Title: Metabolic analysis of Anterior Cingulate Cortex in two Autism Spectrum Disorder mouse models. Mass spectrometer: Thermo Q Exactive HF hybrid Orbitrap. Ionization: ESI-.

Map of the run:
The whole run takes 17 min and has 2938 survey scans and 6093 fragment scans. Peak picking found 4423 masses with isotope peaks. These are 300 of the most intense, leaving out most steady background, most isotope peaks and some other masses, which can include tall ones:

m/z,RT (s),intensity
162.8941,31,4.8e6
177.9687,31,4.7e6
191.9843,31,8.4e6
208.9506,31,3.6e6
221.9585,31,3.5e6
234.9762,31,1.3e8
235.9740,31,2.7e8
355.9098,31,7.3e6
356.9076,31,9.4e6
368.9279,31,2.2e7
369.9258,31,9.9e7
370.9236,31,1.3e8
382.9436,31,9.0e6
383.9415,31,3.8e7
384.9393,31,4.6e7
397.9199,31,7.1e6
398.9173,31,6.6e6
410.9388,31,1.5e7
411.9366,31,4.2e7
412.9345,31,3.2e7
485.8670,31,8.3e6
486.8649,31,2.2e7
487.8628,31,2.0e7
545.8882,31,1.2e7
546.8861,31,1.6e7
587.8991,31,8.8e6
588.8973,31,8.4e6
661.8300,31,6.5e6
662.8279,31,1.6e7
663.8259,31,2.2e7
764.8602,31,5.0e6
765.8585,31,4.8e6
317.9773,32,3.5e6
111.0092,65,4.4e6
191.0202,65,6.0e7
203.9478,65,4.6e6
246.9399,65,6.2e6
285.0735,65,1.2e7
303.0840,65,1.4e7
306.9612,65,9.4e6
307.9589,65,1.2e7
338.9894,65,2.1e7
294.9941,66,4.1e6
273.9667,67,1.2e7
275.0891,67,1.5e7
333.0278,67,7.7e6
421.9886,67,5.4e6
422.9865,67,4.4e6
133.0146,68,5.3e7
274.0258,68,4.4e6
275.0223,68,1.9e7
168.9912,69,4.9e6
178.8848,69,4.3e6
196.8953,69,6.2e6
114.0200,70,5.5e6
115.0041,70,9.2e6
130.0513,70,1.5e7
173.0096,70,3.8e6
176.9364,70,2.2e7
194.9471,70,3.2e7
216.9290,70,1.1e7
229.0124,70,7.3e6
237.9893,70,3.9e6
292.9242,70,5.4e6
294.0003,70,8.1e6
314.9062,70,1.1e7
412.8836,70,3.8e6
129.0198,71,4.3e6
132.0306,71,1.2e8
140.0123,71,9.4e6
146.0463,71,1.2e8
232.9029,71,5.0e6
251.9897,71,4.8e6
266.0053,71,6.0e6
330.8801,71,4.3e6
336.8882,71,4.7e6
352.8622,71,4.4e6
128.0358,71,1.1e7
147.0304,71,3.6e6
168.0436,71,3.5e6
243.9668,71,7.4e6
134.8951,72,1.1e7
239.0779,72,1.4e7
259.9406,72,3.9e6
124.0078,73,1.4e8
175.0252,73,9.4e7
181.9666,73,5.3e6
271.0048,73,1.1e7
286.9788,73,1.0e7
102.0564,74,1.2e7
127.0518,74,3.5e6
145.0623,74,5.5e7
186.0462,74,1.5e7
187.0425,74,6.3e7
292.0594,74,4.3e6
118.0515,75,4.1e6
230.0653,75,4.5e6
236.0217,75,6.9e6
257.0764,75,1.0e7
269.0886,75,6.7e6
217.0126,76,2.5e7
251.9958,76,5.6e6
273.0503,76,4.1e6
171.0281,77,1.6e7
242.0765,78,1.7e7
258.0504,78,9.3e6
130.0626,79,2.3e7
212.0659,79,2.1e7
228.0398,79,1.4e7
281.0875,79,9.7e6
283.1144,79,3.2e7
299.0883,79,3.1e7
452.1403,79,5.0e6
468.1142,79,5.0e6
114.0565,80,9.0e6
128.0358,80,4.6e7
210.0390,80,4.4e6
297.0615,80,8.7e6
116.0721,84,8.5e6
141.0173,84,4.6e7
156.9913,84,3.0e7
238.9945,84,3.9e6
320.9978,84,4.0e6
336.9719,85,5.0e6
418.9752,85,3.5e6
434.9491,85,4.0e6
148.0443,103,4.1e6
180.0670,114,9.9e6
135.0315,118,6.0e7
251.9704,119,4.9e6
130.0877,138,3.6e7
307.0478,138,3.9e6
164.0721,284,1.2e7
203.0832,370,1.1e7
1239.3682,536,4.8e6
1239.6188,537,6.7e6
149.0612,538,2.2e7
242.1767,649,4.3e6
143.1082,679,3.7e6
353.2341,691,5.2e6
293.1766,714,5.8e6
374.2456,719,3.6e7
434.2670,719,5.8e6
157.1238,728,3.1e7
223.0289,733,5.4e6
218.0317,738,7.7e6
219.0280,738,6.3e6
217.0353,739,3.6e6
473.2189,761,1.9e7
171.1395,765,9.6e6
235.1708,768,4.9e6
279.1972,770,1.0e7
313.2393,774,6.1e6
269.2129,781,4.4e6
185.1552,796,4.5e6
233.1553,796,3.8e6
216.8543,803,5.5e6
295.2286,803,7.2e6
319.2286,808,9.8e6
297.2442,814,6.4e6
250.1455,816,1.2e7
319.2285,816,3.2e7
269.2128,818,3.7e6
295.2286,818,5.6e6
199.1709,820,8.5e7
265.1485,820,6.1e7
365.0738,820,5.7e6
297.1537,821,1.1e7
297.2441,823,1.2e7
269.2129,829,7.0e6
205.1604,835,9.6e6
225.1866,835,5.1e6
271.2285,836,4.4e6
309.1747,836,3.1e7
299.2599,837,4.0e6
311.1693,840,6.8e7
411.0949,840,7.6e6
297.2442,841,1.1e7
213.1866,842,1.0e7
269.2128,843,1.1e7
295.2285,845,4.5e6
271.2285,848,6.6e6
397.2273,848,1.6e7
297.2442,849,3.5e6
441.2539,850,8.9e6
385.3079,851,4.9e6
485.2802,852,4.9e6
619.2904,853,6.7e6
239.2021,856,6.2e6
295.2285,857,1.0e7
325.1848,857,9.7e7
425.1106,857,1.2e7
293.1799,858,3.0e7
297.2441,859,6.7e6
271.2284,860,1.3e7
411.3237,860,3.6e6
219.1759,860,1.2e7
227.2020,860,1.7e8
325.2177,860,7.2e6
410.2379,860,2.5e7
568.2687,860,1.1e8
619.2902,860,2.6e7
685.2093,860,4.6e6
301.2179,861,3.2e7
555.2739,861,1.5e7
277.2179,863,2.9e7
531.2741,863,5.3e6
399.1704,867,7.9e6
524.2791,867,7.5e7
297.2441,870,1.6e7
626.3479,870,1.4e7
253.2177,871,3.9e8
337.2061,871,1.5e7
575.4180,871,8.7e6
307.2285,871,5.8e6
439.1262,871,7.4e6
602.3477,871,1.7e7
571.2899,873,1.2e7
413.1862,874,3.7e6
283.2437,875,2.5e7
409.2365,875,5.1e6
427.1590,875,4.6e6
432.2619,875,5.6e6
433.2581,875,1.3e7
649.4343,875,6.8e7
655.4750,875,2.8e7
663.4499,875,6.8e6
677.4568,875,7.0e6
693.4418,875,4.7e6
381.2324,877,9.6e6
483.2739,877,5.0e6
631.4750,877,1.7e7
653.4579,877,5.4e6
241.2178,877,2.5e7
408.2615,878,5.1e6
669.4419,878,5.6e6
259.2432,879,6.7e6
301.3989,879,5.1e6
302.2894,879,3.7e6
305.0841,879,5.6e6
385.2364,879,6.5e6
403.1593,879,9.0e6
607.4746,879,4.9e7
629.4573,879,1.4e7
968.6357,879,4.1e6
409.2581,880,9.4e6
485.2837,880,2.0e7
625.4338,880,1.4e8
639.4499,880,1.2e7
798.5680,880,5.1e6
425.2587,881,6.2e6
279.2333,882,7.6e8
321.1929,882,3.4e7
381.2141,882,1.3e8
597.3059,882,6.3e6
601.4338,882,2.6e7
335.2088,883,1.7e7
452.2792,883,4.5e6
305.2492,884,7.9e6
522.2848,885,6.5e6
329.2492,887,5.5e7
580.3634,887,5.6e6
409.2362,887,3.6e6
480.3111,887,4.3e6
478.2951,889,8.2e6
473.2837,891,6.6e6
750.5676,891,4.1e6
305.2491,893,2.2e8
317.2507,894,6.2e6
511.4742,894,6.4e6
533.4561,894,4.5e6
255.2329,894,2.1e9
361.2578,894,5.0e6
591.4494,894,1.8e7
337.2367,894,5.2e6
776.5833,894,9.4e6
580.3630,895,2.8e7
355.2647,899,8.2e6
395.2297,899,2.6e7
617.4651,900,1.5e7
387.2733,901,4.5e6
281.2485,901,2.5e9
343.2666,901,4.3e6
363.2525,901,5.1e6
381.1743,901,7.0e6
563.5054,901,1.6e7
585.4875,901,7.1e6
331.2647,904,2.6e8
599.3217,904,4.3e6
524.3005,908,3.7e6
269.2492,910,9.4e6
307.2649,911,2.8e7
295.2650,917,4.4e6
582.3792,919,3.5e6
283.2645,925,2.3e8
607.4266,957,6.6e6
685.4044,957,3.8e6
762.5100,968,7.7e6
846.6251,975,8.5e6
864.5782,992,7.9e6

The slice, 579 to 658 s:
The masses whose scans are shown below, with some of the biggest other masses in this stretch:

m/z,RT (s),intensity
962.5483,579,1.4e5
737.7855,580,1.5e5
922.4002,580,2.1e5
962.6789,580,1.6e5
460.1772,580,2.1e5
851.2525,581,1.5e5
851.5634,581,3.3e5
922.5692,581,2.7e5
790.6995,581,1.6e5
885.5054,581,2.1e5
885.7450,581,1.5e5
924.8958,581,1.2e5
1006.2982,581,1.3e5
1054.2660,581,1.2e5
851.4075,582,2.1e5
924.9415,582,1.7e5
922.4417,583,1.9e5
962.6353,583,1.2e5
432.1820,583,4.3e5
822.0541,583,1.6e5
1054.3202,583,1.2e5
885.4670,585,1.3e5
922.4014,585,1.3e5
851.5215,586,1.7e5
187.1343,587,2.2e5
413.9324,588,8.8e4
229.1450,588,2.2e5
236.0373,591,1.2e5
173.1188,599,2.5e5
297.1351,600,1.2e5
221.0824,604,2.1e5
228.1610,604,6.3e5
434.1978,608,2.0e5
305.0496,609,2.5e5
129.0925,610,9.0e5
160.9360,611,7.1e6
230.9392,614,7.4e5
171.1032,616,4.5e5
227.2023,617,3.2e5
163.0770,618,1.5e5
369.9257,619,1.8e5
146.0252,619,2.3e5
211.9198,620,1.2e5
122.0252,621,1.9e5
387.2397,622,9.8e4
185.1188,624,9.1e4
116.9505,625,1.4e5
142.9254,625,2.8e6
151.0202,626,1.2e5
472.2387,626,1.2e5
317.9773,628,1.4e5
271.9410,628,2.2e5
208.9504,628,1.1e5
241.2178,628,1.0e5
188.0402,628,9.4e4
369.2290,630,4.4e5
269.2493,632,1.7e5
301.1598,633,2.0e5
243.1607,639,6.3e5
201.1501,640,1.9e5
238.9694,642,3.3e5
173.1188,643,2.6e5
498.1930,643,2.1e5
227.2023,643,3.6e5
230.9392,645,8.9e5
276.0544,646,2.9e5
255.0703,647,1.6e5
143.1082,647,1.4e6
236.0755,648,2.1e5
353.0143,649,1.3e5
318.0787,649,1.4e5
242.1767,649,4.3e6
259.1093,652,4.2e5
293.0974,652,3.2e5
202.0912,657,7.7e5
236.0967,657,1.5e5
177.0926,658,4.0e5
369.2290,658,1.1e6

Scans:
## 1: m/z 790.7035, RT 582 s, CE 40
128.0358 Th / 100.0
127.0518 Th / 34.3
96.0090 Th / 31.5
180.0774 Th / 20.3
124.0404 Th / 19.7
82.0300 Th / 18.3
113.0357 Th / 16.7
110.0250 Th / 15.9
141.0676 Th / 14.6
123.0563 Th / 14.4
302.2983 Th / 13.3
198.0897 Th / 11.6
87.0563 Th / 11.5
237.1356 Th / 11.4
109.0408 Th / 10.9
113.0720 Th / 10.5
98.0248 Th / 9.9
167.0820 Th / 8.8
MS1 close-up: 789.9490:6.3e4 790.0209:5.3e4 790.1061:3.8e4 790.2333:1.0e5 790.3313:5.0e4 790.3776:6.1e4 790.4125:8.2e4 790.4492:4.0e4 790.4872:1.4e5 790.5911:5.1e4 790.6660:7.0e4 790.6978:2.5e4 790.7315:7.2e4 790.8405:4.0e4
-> Unassigned. The spectrum may be mixed.

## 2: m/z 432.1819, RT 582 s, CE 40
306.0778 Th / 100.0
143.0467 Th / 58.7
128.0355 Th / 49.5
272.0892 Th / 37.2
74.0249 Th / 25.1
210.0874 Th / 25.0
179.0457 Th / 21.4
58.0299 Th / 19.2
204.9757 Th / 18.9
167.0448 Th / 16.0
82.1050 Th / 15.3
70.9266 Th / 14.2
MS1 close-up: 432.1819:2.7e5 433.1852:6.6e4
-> Ion C18H30N3O7S-, likely [M-H]- of C18H31N3O7S; structure open. Likely class: Carboxylic acids and derivatives.
Ranked candidates for C18H31N3O7S [M-H]-: 0.19 CCCCCC(CC=O)SCC(NC(=O)CCC(N)C(=O)O)C(=O)NCC(=O)O | 0.81 other
Peak formulas, by exact mass: 58.0299 C2H4NO- | 74.0249 C2H4NO2- | 128.0355 C5H6NO3- | 143.0467 C5H7N2O3- | 272.0892 C10H14N3O6- | 306.0778 C10H16N3O6S-

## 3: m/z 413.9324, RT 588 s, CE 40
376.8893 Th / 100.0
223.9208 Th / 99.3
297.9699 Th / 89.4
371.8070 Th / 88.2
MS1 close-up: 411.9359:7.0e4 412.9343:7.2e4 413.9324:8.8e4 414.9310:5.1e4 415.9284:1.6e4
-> Likely inorganic or metal-containing ion.

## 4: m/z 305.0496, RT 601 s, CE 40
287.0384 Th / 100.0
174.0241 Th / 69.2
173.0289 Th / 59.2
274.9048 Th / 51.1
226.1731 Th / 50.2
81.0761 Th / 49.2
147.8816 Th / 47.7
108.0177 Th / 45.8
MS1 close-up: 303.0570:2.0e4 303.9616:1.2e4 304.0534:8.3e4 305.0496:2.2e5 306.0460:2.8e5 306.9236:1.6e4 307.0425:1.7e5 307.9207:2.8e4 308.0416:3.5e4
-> Tentative composition C15H13O5S-. Some main peaks are unassigned, so the spectrum may be mixed.

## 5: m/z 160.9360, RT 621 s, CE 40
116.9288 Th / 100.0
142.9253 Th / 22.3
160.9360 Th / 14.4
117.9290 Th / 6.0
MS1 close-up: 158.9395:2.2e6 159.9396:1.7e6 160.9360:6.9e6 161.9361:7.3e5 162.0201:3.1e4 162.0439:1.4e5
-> Likely inorganic or metal-containing ion.

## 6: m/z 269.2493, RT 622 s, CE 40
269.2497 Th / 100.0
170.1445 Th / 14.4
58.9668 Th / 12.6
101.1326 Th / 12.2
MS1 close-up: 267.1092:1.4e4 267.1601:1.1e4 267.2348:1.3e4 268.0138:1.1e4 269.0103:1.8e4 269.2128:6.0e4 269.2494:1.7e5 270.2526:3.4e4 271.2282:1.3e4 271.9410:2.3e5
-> Composition C17H33O2-; not identified further.

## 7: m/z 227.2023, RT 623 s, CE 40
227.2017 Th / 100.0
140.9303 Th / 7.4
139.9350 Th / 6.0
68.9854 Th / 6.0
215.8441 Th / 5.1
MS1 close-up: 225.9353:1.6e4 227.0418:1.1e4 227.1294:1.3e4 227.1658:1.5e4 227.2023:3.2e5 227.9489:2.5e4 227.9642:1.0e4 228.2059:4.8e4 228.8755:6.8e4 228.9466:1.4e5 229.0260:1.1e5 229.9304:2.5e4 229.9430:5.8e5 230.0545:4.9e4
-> Composition C14H27O2-; not identified further.

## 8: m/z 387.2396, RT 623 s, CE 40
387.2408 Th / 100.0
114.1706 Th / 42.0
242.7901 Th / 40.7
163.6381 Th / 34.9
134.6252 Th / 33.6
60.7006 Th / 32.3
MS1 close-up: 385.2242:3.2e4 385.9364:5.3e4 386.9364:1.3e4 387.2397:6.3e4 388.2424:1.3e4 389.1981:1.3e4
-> Tentative composition C20H35O7-. This ion alone may not settle the call. Some main peaks are unassigned, so the spectrum may be mixed.

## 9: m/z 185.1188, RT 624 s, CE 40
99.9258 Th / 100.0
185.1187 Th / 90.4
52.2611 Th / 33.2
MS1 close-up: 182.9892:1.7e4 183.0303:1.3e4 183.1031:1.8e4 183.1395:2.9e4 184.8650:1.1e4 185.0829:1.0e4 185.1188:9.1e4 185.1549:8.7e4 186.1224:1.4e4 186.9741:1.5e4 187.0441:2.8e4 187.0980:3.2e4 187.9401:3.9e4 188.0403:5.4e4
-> Tentative composition C10H17O3-. This scan alone may not settle the call. The spectrum may be mixed.

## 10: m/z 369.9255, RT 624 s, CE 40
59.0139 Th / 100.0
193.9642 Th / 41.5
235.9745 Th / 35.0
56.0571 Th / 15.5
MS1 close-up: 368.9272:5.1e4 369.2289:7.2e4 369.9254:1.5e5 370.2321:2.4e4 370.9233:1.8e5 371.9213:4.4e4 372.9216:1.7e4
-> Likely inorganic or metal-containing ion.

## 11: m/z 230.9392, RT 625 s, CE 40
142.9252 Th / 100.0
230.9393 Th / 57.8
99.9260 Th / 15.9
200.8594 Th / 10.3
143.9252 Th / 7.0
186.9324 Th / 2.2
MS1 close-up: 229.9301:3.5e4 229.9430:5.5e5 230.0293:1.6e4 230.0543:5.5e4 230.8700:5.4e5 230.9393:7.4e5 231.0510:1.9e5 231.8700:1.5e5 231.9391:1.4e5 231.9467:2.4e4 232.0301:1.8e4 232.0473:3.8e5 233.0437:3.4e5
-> Likely inorganic or metal-containing ion. The spectrum may be mixed.

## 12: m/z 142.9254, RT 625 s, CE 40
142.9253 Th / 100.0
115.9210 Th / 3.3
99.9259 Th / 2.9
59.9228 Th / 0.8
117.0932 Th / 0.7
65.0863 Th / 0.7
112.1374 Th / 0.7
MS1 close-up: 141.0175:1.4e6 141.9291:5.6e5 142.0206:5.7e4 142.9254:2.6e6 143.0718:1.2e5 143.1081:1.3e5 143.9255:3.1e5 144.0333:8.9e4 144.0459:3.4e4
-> Likely inorganic or metal-containing ion.

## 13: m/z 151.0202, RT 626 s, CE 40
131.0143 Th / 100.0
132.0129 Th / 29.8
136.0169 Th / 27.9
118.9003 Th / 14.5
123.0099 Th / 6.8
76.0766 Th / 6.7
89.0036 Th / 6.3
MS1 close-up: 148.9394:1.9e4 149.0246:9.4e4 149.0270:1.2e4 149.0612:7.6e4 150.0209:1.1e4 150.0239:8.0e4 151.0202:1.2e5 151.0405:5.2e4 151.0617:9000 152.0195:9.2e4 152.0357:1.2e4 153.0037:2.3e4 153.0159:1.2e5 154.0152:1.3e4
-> Losses from the precursor: HF to 131.0143.

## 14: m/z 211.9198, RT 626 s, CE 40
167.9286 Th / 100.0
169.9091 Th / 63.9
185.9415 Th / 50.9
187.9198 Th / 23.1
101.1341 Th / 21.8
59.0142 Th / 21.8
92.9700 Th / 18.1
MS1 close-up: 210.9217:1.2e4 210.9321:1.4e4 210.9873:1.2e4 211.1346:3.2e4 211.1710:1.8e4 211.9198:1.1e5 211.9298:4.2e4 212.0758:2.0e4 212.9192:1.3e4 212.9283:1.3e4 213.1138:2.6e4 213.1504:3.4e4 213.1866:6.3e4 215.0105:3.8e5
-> Likely inorganic or metal-containing ion.

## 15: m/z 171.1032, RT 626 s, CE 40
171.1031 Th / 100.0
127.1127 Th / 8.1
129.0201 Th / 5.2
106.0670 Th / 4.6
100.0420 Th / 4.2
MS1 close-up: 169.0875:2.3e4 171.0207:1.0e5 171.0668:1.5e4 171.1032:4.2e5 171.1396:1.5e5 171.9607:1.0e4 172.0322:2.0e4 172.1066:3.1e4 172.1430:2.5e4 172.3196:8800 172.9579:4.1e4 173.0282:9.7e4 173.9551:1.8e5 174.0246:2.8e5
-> Composition C9H15O3-; not identified further.

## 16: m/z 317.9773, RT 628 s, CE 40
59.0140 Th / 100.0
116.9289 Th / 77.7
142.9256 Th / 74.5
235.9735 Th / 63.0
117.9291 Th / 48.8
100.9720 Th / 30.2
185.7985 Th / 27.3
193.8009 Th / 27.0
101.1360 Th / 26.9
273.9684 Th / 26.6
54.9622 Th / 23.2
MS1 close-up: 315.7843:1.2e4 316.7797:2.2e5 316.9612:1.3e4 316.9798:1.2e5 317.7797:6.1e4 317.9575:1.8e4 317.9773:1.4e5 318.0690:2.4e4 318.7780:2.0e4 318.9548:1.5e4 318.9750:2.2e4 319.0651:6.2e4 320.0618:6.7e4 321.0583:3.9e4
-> Likely inorganic or metal-containing ion.

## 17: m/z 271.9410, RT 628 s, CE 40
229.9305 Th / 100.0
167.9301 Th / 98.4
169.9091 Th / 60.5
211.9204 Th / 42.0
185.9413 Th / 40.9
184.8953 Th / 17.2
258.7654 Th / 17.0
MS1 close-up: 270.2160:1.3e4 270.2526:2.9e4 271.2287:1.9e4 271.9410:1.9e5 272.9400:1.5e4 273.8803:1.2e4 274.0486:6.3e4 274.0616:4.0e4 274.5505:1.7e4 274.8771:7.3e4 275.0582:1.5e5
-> Likely inorganic or metal-containing ion.

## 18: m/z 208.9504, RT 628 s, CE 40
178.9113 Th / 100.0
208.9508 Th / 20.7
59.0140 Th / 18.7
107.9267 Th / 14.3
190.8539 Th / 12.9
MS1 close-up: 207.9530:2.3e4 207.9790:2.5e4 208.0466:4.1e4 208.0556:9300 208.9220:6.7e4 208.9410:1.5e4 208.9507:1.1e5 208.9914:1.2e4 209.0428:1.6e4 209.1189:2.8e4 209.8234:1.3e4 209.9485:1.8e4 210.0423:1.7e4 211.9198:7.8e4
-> Likely inorganic or metal-containing ion. This scan alone may not settle the call. The spectrum may be mixed.

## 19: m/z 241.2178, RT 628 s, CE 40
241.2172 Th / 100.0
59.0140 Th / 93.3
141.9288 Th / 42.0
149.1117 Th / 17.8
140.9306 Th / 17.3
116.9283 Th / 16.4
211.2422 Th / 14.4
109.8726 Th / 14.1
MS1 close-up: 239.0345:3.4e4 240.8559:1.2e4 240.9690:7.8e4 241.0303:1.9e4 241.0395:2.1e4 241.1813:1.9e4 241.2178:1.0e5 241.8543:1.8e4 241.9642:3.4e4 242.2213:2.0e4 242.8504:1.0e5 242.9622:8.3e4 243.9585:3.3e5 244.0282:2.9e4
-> Ion C15H29O2-, likely [M-H]- of C15H30O2; structure open. The spectrum may be mixed.

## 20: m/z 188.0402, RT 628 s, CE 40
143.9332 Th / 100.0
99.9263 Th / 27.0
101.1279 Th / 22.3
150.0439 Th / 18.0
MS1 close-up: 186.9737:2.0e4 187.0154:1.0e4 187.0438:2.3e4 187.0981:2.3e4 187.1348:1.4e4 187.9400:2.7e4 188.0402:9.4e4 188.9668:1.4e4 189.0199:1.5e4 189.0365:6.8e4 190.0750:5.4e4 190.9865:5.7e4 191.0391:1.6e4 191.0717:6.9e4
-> Likely inorganic or metal-containing ion.

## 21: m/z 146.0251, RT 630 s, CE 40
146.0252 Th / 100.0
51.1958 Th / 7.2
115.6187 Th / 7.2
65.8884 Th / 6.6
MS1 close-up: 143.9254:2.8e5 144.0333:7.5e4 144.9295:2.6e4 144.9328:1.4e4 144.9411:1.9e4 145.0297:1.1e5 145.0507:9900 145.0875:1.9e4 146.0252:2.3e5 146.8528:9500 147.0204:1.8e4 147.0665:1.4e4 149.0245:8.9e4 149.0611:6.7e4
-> Tentative composition C8H4NO2-. This scan alone may not settle the call.

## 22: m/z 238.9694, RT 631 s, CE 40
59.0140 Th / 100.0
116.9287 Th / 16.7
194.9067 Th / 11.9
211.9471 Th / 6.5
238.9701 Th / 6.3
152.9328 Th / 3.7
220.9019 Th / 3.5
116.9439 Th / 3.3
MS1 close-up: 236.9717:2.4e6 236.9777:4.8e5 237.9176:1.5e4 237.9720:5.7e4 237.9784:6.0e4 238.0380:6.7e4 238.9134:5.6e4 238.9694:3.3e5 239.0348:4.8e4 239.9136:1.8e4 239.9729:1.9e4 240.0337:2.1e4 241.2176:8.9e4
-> Candidate ion formulas, none certain: C6H7O6S2-, score 0.34.

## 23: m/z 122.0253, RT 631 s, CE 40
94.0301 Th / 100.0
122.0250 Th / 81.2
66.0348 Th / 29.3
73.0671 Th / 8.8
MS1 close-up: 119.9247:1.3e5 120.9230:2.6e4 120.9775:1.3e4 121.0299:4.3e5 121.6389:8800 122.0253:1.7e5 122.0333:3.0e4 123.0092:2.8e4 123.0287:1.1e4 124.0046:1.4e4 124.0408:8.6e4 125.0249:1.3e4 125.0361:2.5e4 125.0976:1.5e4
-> Ion C6H4NO2-, likely [M-H]- of C6H5NO2; structure open.
Peak formulas, by exact mass: 66.0348 C4H4N- (loss of C2O2) | 94.0301 C5H4NO- (loss of CO) | 122.0250 C6H4NO2- (precursor)

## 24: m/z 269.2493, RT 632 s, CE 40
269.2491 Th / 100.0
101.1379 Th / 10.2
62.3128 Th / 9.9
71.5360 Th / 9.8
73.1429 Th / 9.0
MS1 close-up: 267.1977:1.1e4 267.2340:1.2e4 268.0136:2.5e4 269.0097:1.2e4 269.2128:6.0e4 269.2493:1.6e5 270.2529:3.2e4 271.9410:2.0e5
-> Tentative composition C17H33O2-. This scan alone may not settle the call.

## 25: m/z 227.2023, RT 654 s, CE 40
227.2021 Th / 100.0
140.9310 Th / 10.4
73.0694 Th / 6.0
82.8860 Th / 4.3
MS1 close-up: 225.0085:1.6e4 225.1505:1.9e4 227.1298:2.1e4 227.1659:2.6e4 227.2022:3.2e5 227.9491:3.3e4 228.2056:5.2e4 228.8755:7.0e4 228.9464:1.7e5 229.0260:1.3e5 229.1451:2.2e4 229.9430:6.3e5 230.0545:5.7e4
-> Ion C14H27O2-, likely [M-H]- of C14H28O2; structure open.

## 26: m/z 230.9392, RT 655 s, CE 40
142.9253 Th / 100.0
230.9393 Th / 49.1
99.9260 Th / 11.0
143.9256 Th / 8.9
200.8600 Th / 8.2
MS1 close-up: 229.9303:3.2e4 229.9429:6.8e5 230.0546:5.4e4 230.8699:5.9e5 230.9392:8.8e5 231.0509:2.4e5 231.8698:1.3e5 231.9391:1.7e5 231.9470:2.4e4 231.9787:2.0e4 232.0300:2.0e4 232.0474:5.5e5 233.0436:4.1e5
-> Likely inorganic or metal-containing ion.

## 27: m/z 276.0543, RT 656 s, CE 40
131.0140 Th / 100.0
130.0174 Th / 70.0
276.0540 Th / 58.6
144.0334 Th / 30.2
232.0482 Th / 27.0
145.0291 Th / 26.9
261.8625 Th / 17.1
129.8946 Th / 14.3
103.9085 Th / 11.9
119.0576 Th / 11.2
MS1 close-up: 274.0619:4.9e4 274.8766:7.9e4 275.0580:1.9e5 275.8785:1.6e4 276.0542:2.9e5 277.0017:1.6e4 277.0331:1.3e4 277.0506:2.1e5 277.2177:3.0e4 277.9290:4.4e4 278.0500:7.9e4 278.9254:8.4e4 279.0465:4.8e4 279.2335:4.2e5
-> Unassigned.

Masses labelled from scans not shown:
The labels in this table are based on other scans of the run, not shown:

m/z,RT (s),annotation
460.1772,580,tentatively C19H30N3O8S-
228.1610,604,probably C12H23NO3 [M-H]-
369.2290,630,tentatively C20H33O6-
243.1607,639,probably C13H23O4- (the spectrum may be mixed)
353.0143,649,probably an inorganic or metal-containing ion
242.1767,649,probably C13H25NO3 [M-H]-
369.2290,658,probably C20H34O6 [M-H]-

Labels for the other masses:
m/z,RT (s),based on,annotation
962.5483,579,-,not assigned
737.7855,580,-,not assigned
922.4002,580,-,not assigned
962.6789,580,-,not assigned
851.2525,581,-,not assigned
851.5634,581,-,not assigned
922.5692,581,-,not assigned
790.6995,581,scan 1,not assigned
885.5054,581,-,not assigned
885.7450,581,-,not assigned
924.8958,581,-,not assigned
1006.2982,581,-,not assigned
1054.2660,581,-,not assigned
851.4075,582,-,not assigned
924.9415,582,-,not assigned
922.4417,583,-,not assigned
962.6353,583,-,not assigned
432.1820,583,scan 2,probably C18H31N3O7S [M-H]-
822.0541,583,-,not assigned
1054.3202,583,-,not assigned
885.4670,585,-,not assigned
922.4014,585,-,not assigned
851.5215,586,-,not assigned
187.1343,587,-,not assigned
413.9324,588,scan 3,probably an inorganic or metal-containing ion
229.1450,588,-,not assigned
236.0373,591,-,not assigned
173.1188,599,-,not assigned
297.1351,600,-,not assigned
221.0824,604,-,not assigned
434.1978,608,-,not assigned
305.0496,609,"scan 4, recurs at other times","tentatively C15H13O5S- (the spectrum may be mixed) (perhaps background, or a peak's tail)"
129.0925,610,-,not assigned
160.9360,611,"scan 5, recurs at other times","probably an inorganic or metal-containing ion (perhaps background, or a peak's tail)"
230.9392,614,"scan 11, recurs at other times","probably an inorganic or metal-containing ion (perhaps background, or a peak's tail)"
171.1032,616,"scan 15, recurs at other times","probably C9H15O3- (perhaps background, or a peak's tail)"
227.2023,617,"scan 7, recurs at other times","probably C14H27O2- (perhaps background, or a peak's tail)"
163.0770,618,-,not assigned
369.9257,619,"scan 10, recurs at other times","probably an inorganic or metal-containing ion (perhaps background, or a peak's tail)"
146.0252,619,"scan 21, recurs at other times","tentatively C8H4NO2- (perhaps background, or a peak's tail)"
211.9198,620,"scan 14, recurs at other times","probably an inorganic or metal-containing ion (perhaps background, or a peak's tail)"
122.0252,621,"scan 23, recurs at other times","probably C6H5NO2 [M-H]- (perhaps background, or a peak's tail)"
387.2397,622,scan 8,tentatively C20H35O7- (the spectrum may be mixed)
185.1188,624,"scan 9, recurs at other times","tentatively C10H17O3- (the spectrum may be mixed) (perhaps background, or a peak's tail)"
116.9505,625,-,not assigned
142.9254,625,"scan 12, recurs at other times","probably an inorganic or metal-containing ion (perhaps background, or a peak's tail)"
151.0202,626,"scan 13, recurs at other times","not assigned (perhaps background, or a peak's tail)"
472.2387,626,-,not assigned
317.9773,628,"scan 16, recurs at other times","probably an inorganic or metal-containing ion (perhaps background, or a peak's tail)"
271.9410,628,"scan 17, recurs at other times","probably an inorganic or metal-containing ion (perhaps background, or a peak's tail)"
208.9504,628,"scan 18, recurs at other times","probably an inorganic or metal-containing ion (perhaps background, or a peak's tail)"
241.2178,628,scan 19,probably C15H30O2 [M-H]- (the spectrum may be mixed)
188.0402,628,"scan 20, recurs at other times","probably an inorganic or metal-containing ion (perhaps background, or a peak's tail)"
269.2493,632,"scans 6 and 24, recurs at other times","probably C17H33O2- (perhaps background, or a peak's tail)"
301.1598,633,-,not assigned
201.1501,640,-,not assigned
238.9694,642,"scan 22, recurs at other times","not assigned (perhaps background, or a peak's tail)"
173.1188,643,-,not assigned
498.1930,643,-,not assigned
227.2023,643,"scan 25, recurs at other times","probably C14H28O2 [M-H]- (perhaps background, or a peak's tail)"
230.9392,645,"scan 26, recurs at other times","probably an inorganic or metal-containing ion (perhaps background, or a peak's tail)"
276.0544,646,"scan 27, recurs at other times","not assigned (perhaps background, or a peak's tail)"
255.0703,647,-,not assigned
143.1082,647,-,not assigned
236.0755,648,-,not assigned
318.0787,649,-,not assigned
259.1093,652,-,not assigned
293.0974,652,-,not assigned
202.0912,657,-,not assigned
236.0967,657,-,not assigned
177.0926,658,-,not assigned